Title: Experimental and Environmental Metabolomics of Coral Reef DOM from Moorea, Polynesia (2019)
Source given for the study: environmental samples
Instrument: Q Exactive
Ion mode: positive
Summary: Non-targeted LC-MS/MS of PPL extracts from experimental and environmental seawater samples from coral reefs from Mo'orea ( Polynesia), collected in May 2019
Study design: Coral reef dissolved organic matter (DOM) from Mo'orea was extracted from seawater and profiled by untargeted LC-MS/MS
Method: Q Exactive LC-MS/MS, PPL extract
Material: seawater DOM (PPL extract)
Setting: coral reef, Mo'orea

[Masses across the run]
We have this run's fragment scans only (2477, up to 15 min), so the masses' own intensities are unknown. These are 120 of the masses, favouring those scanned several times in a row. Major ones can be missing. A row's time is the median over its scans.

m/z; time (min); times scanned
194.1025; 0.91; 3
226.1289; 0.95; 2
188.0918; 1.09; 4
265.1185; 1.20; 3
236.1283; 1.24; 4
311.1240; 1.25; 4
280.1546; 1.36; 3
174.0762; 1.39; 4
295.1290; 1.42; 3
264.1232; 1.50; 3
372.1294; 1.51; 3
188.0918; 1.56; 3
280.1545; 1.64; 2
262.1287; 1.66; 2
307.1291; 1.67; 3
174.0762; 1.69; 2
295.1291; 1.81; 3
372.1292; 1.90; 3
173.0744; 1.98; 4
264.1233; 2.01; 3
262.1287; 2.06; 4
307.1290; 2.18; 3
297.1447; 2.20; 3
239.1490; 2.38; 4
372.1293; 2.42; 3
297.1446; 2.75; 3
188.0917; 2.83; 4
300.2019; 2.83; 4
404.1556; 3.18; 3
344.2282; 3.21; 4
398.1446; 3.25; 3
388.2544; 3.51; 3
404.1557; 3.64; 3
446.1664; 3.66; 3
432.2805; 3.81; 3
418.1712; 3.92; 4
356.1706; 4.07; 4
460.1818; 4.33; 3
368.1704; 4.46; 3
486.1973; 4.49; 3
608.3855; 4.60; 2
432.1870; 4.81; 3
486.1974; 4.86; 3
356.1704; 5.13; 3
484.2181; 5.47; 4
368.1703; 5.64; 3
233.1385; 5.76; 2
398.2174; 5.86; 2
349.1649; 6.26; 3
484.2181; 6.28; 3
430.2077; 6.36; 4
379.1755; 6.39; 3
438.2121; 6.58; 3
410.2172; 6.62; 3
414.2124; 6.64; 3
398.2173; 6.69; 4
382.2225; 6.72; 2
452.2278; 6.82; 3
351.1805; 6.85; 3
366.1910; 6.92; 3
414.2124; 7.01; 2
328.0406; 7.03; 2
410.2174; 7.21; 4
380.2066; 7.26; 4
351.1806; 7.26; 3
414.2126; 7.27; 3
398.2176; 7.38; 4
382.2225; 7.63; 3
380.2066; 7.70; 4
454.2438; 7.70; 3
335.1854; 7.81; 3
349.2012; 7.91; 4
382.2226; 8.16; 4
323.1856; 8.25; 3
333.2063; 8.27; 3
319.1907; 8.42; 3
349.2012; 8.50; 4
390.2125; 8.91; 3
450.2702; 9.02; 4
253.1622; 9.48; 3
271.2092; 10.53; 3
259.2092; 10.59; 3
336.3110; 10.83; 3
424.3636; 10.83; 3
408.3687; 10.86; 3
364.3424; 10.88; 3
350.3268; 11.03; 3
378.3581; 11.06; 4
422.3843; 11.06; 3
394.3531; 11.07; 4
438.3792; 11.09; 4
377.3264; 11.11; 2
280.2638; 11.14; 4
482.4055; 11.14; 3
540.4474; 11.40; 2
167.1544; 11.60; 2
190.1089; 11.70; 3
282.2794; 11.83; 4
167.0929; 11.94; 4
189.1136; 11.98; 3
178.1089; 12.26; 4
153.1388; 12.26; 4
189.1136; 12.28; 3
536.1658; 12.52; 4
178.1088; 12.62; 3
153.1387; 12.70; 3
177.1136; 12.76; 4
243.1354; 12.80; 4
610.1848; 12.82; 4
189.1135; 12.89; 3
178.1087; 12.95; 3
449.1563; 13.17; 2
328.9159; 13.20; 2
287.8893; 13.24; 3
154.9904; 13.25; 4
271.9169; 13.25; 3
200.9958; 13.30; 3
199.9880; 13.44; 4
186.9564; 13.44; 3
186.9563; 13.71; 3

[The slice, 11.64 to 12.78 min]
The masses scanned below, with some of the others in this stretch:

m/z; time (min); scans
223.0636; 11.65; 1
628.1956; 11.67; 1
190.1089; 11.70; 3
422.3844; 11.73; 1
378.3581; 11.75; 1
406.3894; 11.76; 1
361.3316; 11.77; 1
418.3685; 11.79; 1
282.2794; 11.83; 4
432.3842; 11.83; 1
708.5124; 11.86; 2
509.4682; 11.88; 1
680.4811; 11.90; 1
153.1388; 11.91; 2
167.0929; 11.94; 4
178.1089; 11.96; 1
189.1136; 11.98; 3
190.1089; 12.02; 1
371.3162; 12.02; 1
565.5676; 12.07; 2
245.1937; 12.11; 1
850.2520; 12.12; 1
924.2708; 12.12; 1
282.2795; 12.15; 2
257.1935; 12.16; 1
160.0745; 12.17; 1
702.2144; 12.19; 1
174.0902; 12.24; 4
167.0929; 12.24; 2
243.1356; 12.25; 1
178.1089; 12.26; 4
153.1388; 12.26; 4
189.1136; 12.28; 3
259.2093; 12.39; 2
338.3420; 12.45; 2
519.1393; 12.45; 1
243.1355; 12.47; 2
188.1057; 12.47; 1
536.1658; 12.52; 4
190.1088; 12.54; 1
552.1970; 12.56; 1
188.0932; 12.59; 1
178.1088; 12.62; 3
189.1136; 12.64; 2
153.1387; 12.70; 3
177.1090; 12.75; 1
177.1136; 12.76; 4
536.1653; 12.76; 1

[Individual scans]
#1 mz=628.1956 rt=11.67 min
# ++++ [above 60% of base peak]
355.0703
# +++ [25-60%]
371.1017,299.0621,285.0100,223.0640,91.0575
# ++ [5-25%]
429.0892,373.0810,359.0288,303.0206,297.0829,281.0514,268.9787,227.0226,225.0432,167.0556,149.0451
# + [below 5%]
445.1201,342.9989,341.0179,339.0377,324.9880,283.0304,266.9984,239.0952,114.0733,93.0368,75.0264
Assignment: Reads as siloxane background ion. (p = 0.95)

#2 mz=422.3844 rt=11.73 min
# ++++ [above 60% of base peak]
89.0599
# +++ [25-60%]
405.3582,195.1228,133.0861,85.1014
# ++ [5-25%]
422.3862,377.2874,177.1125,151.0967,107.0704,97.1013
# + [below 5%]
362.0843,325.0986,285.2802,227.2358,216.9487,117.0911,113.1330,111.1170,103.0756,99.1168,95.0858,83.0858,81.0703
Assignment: Mass differences fit NH3 to 405.3582. [M+NH4]+ of C23H48O5; a weak lead is 2-[2-[2-(2-pentadecoxyethoxy)ethoxy]ethoxy]ethanol, CCCCCCCCCCCCCCCOCCOCCOCCOCCO or something close to it. (p = 0.55) Class: Organooxygen compounds.

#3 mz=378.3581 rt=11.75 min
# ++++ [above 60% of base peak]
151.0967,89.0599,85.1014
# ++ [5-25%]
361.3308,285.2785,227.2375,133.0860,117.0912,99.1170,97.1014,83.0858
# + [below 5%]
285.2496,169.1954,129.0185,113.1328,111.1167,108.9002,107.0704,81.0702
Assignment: Mass differences fit NH3 to 361.3308. Fragments: 361.3308 C21H45O4+, 151.0967 C6H15O4+, 85.1014 C6H13+. [M+NH4]+ of C21H44O4; a weak lead is 1-[1-(1-dodecoxypropan-2-yloxy)propan-2-yloxy]propan-2-ol, CCCCCCCCCCCCOCC(C)OCC(C)OCC(C)O or something close to it. (p = 0.57) Class: Organooxygen compounds.

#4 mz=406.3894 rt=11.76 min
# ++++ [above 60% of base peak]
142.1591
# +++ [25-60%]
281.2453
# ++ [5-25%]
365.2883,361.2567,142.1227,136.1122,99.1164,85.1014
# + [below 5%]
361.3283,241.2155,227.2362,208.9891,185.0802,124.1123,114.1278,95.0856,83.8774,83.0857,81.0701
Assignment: Low-mass fragments fit 142.1591 C9H20N+, 142.1227 C8H16NO+, 136.1122 C9H14N+, 85.1014 C6H13+.

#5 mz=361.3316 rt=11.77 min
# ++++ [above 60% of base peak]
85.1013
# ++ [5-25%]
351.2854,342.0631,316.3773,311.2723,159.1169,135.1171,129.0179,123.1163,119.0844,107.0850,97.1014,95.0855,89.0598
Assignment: Elutes with scan 3, and together they fit one molecule, C21H44O4, as [M+NH4]+ there and [M+H]+ here. The ion is then C21H45O4+.
Ranked candidates for C21H44O4 [M+H]+: 2-[2-(2-pentadecoxyethoxy)ethoxy]ethanol, CCCCCCCCCCCCCCCOCCOCCOCCO, p=11%; other, p=89%

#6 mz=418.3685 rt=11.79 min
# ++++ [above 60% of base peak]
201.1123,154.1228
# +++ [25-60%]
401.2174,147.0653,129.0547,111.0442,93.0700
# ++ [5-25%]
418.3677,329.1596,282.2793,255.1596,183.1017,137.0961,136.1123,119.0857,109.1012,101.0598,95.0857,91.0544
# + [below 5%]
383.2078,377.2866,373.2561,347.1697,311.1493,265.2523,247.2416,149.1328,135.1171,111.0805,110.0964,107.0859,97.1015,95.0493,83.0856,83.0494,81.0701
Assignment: Ion formula C27H48NO2+; adduct and structure open. Another ion of the same compound would help confirm this.

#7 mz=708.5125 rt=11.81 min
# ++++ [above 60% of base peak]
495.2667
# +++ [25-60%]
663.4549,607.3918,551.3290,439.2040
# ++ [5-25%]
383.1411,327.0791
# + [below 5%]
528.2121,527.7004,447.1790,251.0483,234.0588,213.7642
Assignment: Reads as siloxane background ion. This scan alone may not settle the call. (p = 0.93)

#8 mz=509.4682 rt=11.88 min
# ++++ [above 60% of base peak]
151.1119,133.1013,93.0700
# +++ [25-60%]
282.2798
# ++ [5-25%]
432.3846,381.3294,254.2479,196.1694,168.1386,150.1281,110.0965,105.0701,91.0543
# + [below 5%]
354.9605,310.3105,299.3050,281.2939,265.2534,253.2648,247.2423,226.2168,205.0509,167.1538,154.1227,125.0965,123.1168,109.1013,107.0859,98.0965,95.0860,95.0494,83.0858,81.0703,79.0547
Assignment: Tentative composition C31H61N2O3+. Another ion of the same compound would help confirm this. (p = 0.88)

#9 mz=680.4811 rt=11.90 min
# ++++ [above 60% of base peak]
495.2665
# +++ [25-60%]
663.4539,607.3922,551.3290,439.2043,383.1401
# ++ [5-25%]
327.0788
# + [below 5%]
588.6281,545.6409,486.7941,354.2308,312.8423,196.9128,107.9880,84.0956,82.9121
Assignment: Mass differences fit NH3 to 663.4539. Fragments: 663.4539 C42H64O4P+, 607.3922 C38H56O4P+, 551.3290 C34H48O4P+, 495.2665 C30H40O4P+, 439.2043 C26H32O4P+, 383.1401 C22H24O4P+. Likely Tris(2,4-di-tert-butylphenyl)phosphate, CC(C)(C)c1ccc(OP(=O)(Oc2ccc(C(C)(C)C)cc2C(C)(C)C)Oc2ccc(C(C)(C)C)cc2C(C)(C)C)c(C(C)(C)C)c1 (C42H63O4P, [M+NH4]+). (p = 0.84). Class: Organic phosphoric acids and derivatives.
Ranked candidates for C42H63O4P [M+NH4]+: Tris(2,4-di-tert-butylphenyl)phosphate, CC(C)(C)c1ccc(OP(=O)(Oc2ccc(C(C)(C)C)cc2C(C)(C)C)Oc2ccc(C(C)(C)C)cc2C(C)(C)C)c(C(C)(C)C)c1, p=84%; other, p=16%

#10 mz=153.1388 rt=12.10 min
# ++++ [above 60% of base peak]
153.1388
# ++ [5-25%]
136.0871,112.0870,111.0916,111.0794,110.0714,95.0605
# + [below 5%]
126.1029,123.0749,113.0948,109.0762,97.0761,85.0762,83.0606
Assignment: Mass differences fit C3H6 to 111.0916, C5H8 to 85.0762. Tentative composition C9H17N2+. The call may need more than this one scan.

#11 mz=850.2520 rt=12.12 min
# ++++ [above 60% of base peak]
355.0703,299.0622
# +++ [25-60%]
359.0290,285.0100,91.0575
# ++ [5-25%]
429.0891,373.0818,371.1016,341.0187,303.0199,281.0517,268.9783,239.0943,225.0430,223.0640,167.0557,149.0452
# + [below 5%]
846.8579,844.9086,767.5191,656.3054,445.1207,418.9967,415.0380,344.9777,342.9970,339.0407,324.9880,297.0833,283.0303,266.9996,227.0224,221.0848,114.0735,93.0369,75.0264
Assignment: Reads as siloxane background ion. (p = 0.95)

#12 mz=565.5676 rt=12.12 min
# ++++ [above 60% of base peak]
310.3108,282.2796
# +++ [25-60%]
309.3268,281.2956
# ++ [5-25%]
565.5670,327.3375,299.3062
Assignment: Assigned product ions: 327.3375 C20H43N2O+, 310.3108 C20H40NO+, 309.3268 C20H41N2+, 299.3062 C18H39N2O+, 282.2796 C18H36NO+, 281.2956 C18H37N2+. Likely N-[2-(hexadecanoylamino)ethyl]octadecanamide, CCCCCCCCCCCCCCCCCC(=O)NCCNC(=O)CCCCCCCCCCCCCCC or a close isomer (C36H72N2O2, [M+H]+). (p = 0.73) Class: Fatty Acyls.

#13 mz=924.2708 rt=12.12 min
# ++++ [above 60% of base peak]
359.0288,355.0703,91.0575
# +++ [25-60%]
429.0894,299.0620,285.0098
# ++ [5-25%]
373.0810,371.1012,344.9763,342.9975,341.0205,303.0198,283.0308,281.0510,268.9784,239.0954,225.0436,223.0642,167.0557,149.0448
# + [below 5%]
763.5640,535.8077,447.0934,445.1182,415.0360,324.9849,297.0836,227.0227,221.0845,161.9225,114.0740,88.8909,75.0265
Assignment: Reads as siloxane background ion. (p = 0.95)

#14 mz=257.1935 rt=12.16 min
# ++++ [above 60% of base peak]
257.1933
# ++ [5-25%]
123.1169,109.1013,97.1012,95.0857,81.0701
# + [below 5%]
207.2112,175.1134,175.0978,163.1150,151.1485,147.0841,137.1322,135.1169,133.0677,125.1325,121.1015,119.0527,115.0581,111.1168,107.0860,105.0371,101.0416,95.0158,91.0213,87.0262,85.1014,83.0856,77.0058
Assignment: Assigned product ions: 95.0857 C7H11+, 81.0701 C6H9+. Ion C15H29OS+, likely [M+H]+ of C15H28OS; structure open. (p = 0.90)

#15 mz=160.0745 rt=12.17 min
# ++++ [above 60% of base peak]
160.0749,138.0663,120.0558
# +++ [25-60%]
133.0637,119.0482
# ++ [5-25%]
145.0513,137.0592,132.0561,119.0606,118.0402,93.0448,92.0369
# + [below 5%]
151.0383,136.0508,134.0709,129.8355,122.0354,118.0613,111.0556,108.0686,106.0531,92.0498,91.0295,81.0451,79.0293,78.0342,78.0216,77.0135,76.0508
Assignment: Mass differences fit HCN to 133.0637. Low-mass fragments fit 132.0561 C7H6N3+, 120.0558 C6H6N3+, 119.0606 C7H7N2+, 118.0402 C6H4N3+, 93.0448 C5H5N2+.

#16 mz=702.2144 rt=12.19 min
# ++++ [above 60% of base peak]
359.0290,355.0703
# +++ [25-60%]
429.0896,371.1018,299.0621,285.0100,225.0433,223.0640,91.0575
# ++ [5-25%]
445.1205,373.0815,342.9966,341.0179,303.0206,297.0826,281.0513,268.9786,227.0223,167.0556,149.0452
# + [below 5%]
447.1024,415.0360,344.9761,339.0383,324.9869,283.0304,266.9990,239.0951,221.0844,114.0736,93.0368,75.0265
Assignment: Reads as siloxane background ion. (p = 0.95)

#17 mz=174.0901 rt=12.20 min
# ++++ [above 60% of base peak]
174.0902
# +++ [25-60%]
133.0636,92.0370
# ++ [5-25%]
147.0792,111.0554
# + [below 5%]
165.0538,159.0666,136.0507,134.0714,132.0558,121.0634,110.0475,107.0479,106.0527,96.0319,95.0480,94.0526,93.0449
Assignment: Mass differences fit HCN to 147.0792. Low-mass fragments fit 134.0714 C7H8N3+, 132.0558 C7H6N3+.

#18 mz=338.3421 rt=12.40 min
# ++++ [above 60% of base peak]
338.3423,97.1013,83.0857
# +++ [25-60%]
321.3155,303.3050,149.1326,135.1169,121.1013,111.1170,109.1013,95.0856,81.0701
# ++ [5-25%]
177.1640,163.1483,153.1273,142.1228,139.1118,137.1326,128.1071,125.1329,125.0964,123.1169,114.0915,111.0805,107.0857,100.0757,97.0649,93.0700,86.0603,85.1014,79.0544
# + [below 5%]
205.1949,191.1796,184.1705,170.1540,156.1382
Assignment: Mass differences fit NH3 to 321.3155, H2O + NH3 to 303.3050. Ion C22H44NO+, likely [M+H]+ of C22H43NO; structure open. (p = 0.98) Class: Fatty Acyls.

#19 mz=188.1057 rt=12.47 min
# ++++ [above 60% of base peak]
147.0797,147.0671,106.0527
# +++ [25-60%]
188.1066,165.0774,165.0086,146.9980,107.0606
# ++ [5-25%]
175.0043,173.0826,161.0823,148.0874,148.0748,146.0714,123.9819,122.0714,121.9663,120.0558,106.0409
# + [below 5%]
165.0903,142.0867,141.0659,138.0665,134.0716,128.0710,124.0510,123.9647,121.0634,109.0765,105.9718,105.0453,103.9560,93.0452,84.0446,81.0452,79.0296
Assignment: Low-mass fragments fit 161.0823 C8H9N4+, 147.0671 C7H7N4+, 146.0714 C8H8N3+, 122.0714 C6H8N3+, 120.0558 C6H6N3+.

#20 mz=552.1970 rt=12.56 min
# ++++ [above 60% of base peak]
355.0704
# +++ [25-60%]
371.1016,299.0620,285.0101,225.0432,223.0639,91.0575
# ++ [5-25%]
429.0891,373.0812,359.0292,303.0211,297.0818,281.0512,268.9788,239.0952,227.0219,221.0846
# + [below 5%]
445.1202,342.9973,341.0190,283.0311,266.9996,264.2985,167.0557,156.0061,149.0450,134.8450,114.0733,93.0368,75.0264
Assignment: Reads as siloxane background ion. (p = 0.95)

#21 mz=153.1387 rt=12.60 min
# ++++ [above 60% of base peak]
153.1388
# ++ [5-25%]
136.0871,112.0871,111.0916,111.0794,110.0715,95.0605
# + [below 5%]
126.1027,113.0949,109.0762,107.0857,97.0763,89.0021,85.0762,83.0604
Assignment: Mass differences fit C3H6 to 111.0916, C5H8 to 85.0762. Tentative composition C9H17N2+. The call may need more than this one scan.

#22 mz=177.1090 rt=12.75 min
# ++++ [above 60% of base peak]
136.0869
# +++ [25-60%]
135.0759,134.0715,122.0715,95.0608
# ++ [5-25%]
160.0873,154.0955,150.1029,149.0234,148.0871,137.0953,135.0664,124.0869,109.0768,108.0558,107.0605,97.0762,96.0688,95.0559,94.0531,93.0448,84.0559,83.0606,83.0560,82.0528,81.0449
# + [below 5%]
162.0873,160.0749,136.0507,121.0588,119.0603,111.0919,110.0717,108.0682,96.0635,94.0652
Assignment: Not annotated.

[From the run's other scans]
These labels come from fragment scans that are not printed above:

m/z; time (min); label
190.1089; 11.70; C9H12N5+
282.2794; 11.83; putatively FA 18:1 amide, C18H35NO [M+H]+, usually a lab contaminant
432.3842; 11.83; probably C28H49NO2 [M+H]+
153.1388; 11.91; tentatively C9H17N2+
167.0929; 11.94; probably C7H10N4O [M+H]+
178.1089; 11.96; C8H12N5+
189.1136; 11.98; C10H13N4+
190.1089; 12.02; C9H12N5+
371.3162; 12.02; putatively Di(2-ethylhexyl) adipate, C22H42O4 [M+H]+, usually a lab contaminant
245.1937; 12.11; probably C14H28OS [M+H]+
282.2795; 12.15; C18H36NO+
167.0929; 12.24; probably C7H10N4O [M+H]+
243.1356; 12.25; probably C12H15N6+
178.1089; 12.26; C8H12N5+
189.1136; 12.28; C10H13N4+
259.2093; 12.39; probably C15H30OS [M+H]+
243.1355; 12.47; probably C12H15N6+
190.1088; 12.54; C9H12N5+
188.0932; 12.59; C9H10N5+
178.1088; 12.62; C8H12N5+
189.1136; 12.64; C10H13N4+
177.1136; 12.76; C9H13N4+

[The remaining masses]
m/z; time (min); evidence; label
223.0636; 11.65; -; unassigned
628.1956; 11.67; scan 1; probably a siloxane background ion
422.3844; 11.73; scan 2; tentatively 2-[2-[2-(2-pentadecoxyethoxy)ethoxy]ethoxy]ethanol or an isomer, C23H48O5 [M+NH4]+, usually a lab contaminant
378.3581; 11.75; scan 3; tentatively 1-[1-(1-dodecoxypropan-2-yloxy)propan-2-yloxy]propan-2-ol or an isomer, C21H44O4 [M+NH4]+, usually a lab contaminant
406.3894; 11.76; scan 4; unassigned
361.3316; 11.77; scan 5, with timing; probably [M+H]+ of the molecule that gives 378.3581 (C21H44O4), usually a lab contaminant
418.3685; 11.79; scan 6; probably C27H48NO2+
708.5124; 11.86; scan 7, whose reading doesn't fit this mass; unassigned
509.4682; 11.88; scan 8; tentatively C31H61N2O3+
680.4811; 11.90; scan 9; likely Tris(2,4-di-tert-butylphenyl)phosphate, C42H63O4P [M+NH4]+, usually a lab contaminant
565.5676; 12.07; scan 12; likely N-[2-(hexadecanoylamino)ethyl]octadecanamide or an isomer, C36H72N2O2 [M+H]+, usually a lab contaminant
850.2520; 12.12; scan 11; probably a siloxane background ion
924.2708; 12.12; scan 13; probably a siloxane background ion
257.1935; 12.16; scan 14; probably C15H28OS [M+H]+
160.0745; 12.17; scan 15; unassigned
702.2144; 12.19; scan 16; probably a siloxane background ion
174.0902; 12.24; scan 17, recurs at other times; unassigned (perhaps background, or a peak's tail)
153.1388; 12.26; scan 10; tentatively C9H17N2+
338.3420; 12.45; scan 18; probably C22H43NO [M+H]+
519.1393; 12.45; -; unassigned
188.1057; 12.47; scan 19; unassigned
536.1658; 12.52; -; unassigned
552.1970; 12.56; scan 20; probably a siloxane background ion
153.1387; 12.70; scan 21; tentatively C9H17N2+
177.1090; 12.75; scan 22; unassigned
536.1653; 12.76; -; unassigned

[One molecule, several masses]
- At 11.75 min, 2 masses probably come from one molecule, tentatively 1-[1-(1-dodecoxypropan-2-yloxy)propan-2-yloxy]propan-2-ol or an isomer (C21H44O4), usually a lab contaminant: 378.3581 [M+NH4]+ and 361.3316 [M+H]+.